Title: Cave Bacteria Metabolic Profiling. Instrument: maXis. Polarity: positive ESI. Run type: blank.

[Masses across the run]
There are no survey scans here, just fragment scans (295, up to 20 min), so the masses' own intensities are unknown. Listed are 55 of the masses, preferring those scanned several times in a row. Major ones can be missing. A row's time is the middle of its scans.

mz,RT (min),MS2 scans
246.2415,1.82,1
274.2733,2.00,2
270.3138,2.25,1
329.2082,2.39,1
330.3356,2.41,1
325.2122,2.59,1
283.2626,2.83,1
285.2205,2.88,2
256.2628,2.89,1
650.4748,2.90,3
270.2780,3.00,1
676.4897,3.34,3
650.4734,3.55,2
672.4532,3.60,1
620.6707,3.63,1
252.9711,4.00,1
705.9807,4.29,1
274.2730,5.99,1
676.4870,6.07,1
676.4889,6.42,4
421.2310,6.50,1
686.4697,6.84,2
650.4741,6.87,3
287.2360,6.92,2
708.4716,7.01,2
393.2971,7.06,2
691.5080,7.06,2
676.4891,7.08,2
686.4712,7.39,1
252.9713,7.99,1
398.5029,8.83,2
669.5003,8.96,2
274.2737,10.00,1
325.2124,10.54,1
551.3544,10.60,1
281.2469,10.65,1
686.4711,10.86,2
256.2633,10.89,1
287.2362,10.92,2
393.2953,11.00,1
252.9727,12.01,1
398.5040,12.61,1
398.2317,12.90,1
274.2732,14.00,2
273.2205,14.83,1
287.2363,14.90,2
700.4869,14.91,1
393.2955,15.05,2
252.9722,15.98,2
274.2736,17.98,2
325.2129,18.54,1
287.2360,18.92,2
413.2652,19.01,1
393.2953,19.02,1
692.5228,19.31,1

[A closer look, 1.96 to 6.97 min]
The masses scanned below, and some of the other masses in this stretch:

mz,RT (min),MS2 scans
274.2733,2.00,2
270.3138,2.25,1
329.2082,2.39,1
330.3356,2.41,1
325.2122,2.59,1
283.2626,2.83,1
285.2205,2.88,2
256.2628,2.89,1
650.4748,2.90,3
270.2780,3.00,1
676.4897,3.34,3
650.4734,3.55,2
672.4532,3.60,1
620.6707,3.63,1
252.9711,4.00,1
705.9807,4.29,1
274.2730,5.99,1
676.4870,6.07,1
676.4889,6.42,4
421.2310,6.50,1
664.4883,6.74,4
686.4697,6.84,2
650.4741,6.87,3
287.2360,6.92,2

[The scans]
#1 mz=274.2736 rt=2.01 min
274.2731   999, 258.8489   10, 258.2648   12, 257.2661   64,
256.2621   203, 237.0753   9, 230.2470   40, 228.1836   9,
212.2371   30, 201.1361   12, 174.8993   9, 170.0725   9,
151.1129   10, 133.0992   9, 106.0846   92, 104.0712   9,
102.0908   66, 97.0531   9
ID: [M+H]+ of C16H35NO2; a weak lead is Lauryldiethanolamine, CCCCCCCCCCCCN(CCO)CCO or something close to it.
Ranked candidates:
- 0.33 Lauryldiethanolamine, CCCCCCCCCCCCN(CCO)CCO as [M+H]+
- 0.03 Palmitic acid, CCCCCCCCCCCCCCCC(=O)O as [M+NH4]+
- 0.64 none of these
Assigned peaks:
- 102.0908 C5H12NO+
- 104.0712 C4H10NO2+
- 106.0846 C4H12NO2+
- 212.2371 C14H30N+
- 230.2470 C14H32NO+
- 256.2621 C16H34NO+
- 274.2731 precursor

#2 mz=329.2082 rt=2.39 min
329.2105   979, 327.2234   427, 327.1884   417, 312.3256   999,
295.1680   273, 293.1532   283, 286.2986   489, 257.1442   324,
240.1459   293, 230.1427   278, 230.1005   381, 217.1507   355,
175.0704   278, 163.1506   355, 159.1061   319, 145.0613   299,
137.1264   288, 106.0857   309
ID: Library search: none. No formula scored well. By mass alone: 106.0857 C4H12NO2+.

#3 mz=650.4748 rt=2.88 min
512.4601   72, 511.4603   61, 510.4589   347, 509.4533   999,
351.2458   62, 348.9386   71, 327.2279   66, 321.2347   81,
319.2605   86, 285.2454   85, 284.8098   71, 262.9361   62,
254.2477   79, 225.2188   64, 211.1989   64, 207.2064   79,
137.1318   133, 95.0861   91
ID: [M+H]+ of PE 29:0, C34H68NO8P (rule-based lipid annotation).
Assigned peaks:
- 95.0861 C7H11+
- 137.1318 C10H17+
- 225.2188 C15H29O+
- 254.2477 C16H32NO+
- 319.2605 C21H35O2+
- 327.2279 C15H36O5P+
- 509.4533 C32H61O4+

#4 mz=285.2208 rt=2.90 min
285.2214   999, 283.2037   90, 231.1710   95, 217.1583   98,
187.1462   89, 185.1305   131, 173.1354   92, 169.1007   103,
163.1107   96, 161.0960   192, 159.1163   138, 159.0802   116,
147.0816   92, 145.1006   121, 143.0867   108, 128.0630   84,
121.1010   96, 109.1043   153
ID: Ion formula probably C20H29O+.
Assigned peaks:
- 121.1010 C9H13+
- 143.0867 C11H11+
- 145.1006 C11H13+
- 147.0816 C10H11O+
- 159.0802 C11H11O+
- 159.1163 C12H15+
- 161.0960 C11H13O+
- 163.1107 C11H15O+
- 169.1007 C13H13+
- 185.1305 C14H17+
- 187.1462 C14H19+
- 217.1583 C15H21O+
- 285.2214 precursor

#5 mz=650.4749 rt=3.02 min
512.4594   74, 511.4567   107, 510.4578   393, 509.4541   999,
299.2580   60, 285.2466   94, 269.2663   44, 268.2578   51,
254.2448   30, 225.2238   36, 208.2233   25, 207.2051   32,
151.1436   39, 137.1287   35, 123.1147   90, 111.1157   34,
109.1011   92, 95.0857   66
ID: [M+H]+ of PE 29:0, C34H68NO8P (rule-based lipid annotation).
Assigned peaks:
- 95.0857 C7H11+
- 109.1011 C8H13+
- 299.2580 C18H35O3+
- 509.4541 C32H61O4+

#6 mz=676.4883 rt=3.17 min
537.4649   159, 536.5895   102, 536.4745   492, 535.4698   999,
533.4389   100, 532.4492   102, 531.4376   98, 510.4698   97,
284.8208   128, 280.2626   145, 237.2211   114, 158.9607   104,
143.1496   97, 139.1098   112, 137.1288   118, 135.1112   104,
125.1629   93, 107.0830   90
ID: Fragments are those of a phosphatidylethanolamine. Mass fits PE 31:1, C36H70NO8P, as [M+H]+. Only the total of carbons and double bonds is known.
Assigned peaks:
- 237.2211 C16H29O+
- 280.2626 C18H34NO+
- 510.4698 C35H60NO+
- 532.4492 C30H63NO4P+
- 535.4698 C34H63O4+
- 537.4649 C30H66O5P+

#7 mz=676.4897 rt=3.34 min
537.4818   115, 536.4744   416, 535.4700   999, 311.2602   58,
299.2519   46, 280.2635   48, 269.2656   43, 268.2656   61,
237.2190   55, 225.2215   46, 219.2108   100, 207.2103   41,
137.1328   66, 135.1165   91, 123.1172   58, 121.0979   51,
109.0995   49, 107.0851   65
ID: Level 3: PE 31:1 | C36H70NO8P | [M+H]+.
Assigned peaks:
- 107.0851 C8H11+
- 109.0995 C8H13+
- 123.1172 C9H15+
- 135.1165 C10H15+
- 137.1328 C10H17+
- 207.2103 C15H27+
- 219.2108 C16H27+
- 225.2215 C15H29O+
- 237.2190 C16H29O+
- 268.2656 C17H34NO+
- 280.2635 C18H34NO+
- 311.2602 C19H35O3+
- 535.4700 C34H63O4+

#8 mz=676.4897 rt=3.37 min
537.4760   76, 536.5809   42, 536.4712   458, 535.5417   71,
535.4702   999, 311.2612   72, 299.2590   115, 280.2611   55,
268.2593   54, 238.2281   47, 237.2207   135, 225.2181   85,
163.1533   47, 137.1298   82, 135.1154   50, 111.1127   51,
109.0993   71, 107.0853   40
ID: Fragments are those of a phosphatidylethanolamine. Mass fits PE 31:1, C36H70NO8P, as [M+H]+.
Assigned peaks:
- 107.0853 C8H11+
- 135.1154 C10H15+
- 237.2207 C16H29O+
- 280.2611 C18H34NO+
- 299.2590 C18H35O3+
- 535.4702 C34H63O4+

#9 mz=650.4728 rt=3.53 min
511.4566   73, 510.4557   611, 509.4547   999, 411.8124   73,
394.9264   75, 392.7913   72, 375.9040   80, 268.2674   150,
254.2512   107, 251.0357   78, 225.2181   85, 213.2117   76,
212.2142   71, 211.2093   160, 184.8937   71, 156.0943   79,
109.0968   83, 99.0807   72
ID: Lipid: PE 29:0 (C34H68NO8P, [M+H]+).
Assigned peaks:
- 99.0807 C6H11O+
- 509.4547 C32H61O4+
- 510.4557 C31H60NO4+

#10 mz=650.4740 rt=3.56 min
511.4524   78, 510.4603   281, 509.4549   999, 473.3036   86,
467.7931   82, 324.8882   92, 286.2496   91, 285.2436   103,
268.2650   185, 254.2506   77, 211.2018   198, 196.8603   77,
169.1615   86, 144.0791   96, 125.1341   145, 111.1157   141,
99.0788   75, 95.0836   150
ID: PE 29:0, C34H68NO8P, [M+H]+; phosphatidylethanolamine by its class-specific fragments.
Assigned peaks:
- 99.0788 C6H11O+
- 111.1157 C8H15+
- 125.1341 C9H17+
- 144.0791 C10H10N+
- 254.2506 C16H32NO+
- 268.2650 C17H34NO+
- 285.2436 C17H33O3+
- 509.4549 C32H61O4+

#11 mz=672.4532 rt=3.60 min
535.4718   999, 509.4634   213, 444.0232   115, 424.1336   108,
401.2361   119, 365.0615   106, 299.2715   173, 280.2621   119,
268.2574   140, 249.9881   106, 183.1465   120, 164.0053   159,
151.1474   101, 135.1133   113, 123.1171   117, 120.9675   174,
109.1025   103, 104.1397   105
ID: Appears at about the same time as scan 9, and together they fit one molecule, C34H68NO8P, as [M+H]+ there and [M+Na]+ here. A weak lead: PE 29:0, C34H68NO8P, [M+Na]+. Another ion of the same compound would help confirm this.
Assigned peaks:
- 109.1025 C8H13+
- 120.9675 C2H2O4P+
- 123.1171 C9H15+
- 535.4718 C32H64NaO4+

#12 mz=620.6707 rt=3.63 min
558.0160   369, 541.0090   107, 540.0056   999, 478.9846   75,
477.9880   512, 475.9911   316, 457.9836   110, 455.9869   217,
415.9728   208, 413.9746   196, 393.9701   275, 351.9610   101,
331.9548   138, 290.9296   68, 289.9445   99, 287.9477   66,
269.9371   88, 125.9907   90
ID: Reads as inorganic or metal-containing ion.

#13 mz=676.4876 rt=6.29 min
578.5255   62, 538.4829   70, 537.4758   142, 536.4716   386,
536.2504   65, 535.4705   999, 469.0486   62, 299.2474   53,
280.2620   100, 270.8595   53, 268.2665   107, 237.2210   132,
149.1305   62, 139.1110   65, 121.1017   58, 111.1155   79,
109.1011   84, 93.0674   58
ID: Level 3: PE 31:1 | C36H70NO8P | [M+H]+.
Assigned peaks:
- 109.1011 C8H13+
- 111.1155 C8H15+
- 121.1017 C9H13+
- 139.1110 C9H15O+
- 237.2210 C16H29O+
- 268.2665 C17H34NO+
- 280.2620 C18H34NO+
- 535.4705 C34H63O4+
- 538.4829 C33H64NO4+

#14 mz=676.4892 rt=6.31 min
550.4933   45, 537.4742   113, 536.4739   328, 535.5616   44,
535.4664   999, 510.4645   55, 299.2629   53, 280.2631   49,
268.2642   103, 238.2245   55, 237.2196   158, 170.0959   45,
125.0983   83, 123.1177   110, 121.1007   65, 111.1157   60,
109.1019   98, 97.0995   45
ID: Level 3: PE 31:1 | C36H70NO8P | [M+H]+. Only the total of carbons and double bonds is known.
Assigned peaks:
- 97.0995 C7H13+
- 109.1019 C8H13+
- 111.1157 C8H15+
- 121.1007 C9H13+
- 123.1177 C9H15+
- 237.2196 C16H29O+
- 268.2642 C17H34NO+
- 280.2631 C18H34NO+
- 510.4645 C35H60NO+

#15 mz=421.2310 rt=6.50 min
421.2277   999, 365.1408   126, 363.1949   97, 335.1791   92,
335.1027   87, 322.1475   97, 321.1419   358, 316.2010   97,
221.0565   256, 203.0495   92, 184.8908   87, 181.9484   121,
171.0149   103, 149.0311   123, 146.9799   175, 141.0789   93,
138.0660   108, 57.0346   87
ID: [M+Na]+ of C18H39O7P; best candidate, uncertain: Tri(butoxyethyl)phosphate, CCCCOCCOP(=O)(OCCOCCCC)OCCOCCCC.

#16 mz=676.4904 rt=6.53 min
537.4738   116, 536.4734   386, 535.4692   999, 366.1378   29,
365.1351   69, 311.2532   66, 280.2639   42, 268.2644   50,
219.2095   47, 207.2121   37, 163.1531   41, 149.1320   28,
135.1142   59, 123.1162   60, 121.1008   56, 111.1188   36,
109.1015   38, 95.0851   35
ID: PE 31:1, C36H70NO8P, [M+H]+; phosphatidylethanolamine by its class-specific fragments.
Assigned peaks:
- 121.1008 C9H13+
- 123.1162 C9H15+
- 219.2095 C16H27+
- 268.2644 C17H34NO+
- 280.2639 C18H34NO+
- 535.4692 C34H63O4+

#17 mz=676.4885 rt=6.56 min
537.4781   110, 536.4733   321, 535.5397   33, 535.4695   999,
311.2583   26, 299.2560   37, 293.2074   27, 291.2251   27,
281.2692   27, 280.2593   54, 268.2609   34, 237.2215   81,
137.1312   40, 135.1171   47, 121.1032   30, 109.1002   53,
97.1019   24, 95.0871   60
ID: phosphatidylethanolamine; PE 31:1; C36H70NO8P; [M+H]+.
Assigned peaks:
- 95.0871 C7H11+
- 109.1002 C8H13+
- 135.1171 C10H15+
- 137.1312 C10H17+
- 237.2215 C16H29O+
- 535.4695 C34H63O4+

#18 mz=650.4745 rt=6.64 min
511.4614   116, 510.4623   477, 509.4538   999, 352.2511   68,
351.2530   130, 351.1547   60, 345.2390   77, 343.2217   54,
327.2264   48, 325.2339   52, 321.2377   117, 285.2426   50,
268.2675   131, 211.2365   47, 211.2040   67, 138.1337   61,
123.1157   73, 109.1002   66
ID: [M+H]+ of PE 29:0, C34H68NO8P (rule-based lipid annotation).
Assigned peaks:
- 109.1002 C8H13+
- 123.1157 C9H15+
- 211.2040 C14H27O+
- 285.2426 C17H33O3+
- 325.2339 C19H33O4+
- 345.2390 C22H33O3+
- 351.2530 C21H35O4+
- 352.2511 C20H34NO4+
- 509.4538 C32H61O4+

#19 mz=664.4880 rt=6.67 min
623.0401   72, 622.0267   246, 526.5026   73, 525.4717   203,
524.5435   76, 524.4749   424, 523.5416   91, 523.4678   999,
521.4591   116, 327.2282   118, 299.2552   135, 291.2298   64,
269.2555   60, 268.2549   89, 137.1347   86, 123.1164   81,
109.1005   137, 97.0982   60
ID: [M+H]+ of PE 30:0, C35H70NO8P (rule-based lipid annotation).
Assigned peaks:
- 109.1005 C8H13+
- 123.1164 C9H15+
- 291.2298 C19H31O2+
- 299.2552 C18H35O3+
- 521.4591 C33H61O4+
- 524.5435 C34H70NO2+

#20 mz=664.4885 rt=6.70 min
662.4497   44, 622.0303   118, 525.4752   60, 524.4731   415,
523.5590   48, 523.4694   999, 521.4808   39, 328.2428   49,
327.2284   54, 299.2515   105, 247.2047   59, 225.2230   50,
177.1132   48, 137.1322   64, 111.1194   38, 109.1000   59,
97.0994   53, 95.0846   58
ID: PE 30:0, C35H70NO8P, [M+H]+; phosphatidylethanolamine by its class-specific fragments. Only the total of carbons and double bonds is known.
Assigned peaks:
- 95.0846 C7H11+
- 97.0994 C7H13+
- 109.1000 C8H13+
- 137.1322 C10H17+
- 225.2230 C15H29O+
- 247.2047 C17H27O+
- 523.4694 C33H63O4+

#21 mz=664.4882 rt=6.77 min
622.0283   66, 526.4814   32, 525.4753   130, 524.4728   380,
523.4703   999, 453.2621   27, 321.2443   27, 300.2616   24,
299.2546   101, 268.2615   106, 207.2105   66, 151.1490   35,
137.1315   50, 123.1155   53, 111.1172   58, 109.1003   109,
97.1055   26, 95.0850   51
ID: Lipid: PE 30:0 (C35H70NO8P, [M+H]+).
Assigned peaks:
- 95.0850 C7H11+
- 109.1003 C8H13+
- 111.1172 C8H15+
- 123.1155 C9H15+
- 137.1315 C10H17+
- 207.2105 C15H27+
- 268.2615 C17H34NO+
- 523.4703 C33H63O4+

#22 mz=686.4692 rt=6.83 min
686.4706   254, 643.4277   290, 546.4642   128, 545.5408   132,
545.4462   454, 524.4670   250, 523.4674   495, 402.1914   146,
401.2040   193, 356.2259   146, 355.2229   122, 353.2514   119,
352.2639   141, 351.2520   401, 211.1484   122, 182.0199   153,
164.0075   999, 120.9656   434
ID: Probably PE 30:0, C35H70NO8P, as [M+Na]+.
Assigned peaks:
- 164.0075 C2H8NNaO4P+
- 401.2040 C18H35NaO6P+
- 546.4642 C31H65NO4P+
- 643.4277 C33H65NaO8P+
- 686.4706 precursor

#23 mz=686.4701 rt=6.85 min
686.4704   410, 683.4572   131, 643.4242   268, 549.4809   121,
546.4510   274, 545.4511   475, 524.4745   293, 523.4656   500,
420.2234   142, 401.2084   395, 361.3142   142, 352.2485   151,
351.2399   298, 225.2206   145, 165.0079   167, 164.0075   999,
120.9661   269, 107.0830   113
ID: Probably PE 30:0, C35H70NO8P, as [M+Na]+.
Assigned peaks:
- 164.0075 C2H8NNaO4P+
- 225.2206 C15H29O+
- 361.3142 C24H41O2+
- 401.2084 C18H35NaO6P+
- 545.4511 C33H62NaO4+
- 643.4242 C33H65NaO8P+
- 686.4704 precursor

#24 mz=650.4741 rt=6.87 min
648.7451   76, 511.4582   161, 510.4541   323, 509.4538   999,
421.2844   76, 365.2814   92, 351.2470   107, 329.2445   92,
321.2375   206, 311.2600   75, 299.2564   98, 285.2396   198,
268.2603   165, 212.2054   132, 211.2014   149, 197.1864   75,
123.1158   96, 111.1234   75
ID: phosphatidylethanolamine; PE 29:0; C34H68NO8P; [M+H]+. Sum composition; the individual chains are not resolved.
Assigned peaks:
- 123.1158 C9H15+
- 285.2396 C17H33O3+
- 299.2564 C18H35O3+
- 311.2600 C19H35O3+
- 329.2445 C22H33O2+
- 365.2814 C19H42O4P+
- 509.4538 C32H61O4+
- 510.4541 C31H60NO4+

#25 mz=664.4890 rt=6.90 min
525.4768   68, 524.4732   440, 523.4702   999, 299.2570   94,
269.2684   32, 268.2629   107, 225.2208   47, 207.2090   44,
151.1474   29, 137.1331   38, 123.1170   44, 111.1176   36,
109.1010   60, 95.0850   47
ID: Level 3: PE 30:0 | C35H70NO8P | [M+H]+.
Assigned peaks:
- 95.0850 C7H11+
- 109.1010 C8H13+
- 123.1170 C9H15+
- 207.2090 C15H27+
- 225.2208 C15H29O+
- 268.2629 C17H34NO+
- 299.2570 C18H35O3+
- 523.4702 C33H63O4+

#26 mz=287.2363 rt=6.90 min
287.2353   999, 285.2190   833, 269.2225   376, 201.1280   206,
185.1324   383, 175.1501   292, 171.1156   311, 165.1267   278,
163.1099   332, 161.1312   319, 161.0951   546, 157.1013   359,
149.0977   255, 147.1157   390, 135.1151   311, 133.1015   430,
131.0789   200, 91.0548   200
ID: Ion formula C20H31O+; adduct and structure open.
Assigned peaks:
- 91.0548 C7H7+
- 133.1015 C10H13+
- 135.1151 C10H15+
- 147.1157 C11H15+
- 149.0977 C10H13O+
- 157.1013 C12H13+
- 161.0951 C11H13O+
- 161.1312 C12H17+
- 165.1267 C11H17O+
- 171.1156 C13H15+
- 175.1501 C13H19+
- 185.1324 C14H17+
- 201.1280 C14H17O+
- 287.2353 precursor

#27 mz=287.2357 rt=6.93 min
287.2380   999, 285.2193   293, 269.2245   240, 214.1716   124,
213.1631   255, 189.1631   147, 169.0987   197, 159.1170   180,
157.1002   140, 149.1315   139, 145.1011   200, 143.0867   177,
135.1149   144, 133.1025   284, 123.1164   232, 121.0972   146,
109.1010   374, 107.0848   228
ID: Ion formula C20H31O+; adduct and structure open.
Assigned peaks:
- 107.0848 C8H11+
- 109.1010 C8H13+
- 123.1164 C9H15+
- 133.1025 C10H13+
- 143.0867 C11H11+
- 145.1011 C11H13+
- 149.1315 C11H17+
- 157.1002 C12H13+
- 159.1170 C12H15+
- 189.1631 C14H21+
- 213.1631 C16H21+
- 269.2245 C20H29+
- 287.2380 precursor

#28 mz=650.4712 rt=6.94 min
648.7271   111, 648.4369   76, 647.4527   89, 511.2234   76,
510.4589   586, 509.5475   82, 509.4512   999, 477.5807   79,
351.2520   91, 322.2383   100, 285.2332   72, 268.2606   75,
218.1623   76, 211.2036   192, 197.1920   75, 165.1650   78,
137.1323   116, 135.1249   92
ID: Ion C34H69NO8P+, likely [M+H]+ of C34H68NO8P; structure open.
Assigned peaks:
- 137.1323 C10H17+
- 165.1650 C12H21+
- 197.1920 C13H25O+
- 211.2036 C14H27O+
- 268.2606 C17H34NO+
- 322.2383 C19H32NO3+
- 351.2520 C21H35O4+

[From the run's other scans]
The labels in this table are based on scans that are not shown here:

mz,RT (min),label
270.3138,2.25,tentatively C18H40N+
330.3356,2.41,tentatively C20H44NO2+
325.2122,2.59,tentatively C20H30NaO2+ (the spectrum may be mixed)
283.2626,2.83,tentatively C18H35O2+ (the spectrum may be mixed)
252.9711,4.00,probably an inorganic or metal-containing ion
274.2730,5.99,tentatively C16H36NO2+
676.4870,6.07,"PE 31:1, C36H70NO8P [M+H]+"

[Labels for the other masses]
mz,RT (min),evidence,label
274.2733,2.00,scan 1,"tentatively Lauryldiethanolamine or an isomer, C16H35NO2 [M+H]+, usually a lab contaminant"
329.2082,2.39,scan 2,unlabelled
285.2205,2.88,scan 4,tentatively C20H29O+
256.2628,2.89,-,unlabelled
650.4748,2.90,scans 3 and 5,"PE 29:0, C34H68NO8P [M+H]+"
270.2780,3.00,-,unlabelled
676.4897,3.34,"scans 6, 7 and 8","PE 31:1, C36H70NO8P [M+H]+"
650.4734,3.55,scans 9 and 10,"PE 29:0, C34H68NO8P [M+H]+"
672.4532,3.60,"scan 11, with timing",probably [M+Na]+ of the molecule that gives 650.4734 (PE 29:0)
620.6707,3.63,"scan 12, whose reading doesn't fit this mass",unlabelled
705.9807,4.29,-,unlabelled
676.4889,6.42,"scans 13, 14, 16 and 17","PE 31:1, C36H70NO8P [M+H]+"
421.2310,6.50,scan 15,"tentatively Tri(butoxyethyl)phosphate, C18H39O7P [M+Na]+, usually a lab contaminant"
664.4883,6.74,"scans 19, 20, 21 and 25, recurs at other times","PE 30:0, C35H70NO8P [M+H]+ (perhaps background, or a peak's tail)"
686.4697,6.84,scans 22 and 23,"likely PE 30:0, C35H70NO8P [M+Na]+"
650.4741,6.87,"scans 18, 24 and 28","PE 29:0, C34H68NO8P [M+H]+"
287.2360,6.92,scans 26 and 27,C20H31O+

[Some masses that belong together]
- At 3.55 min, 2 masses probably come from one molecule, PE 29:0 (C34H68NO8P): 650.4734 [M+H]+ and 672.4532 [M+Na]+.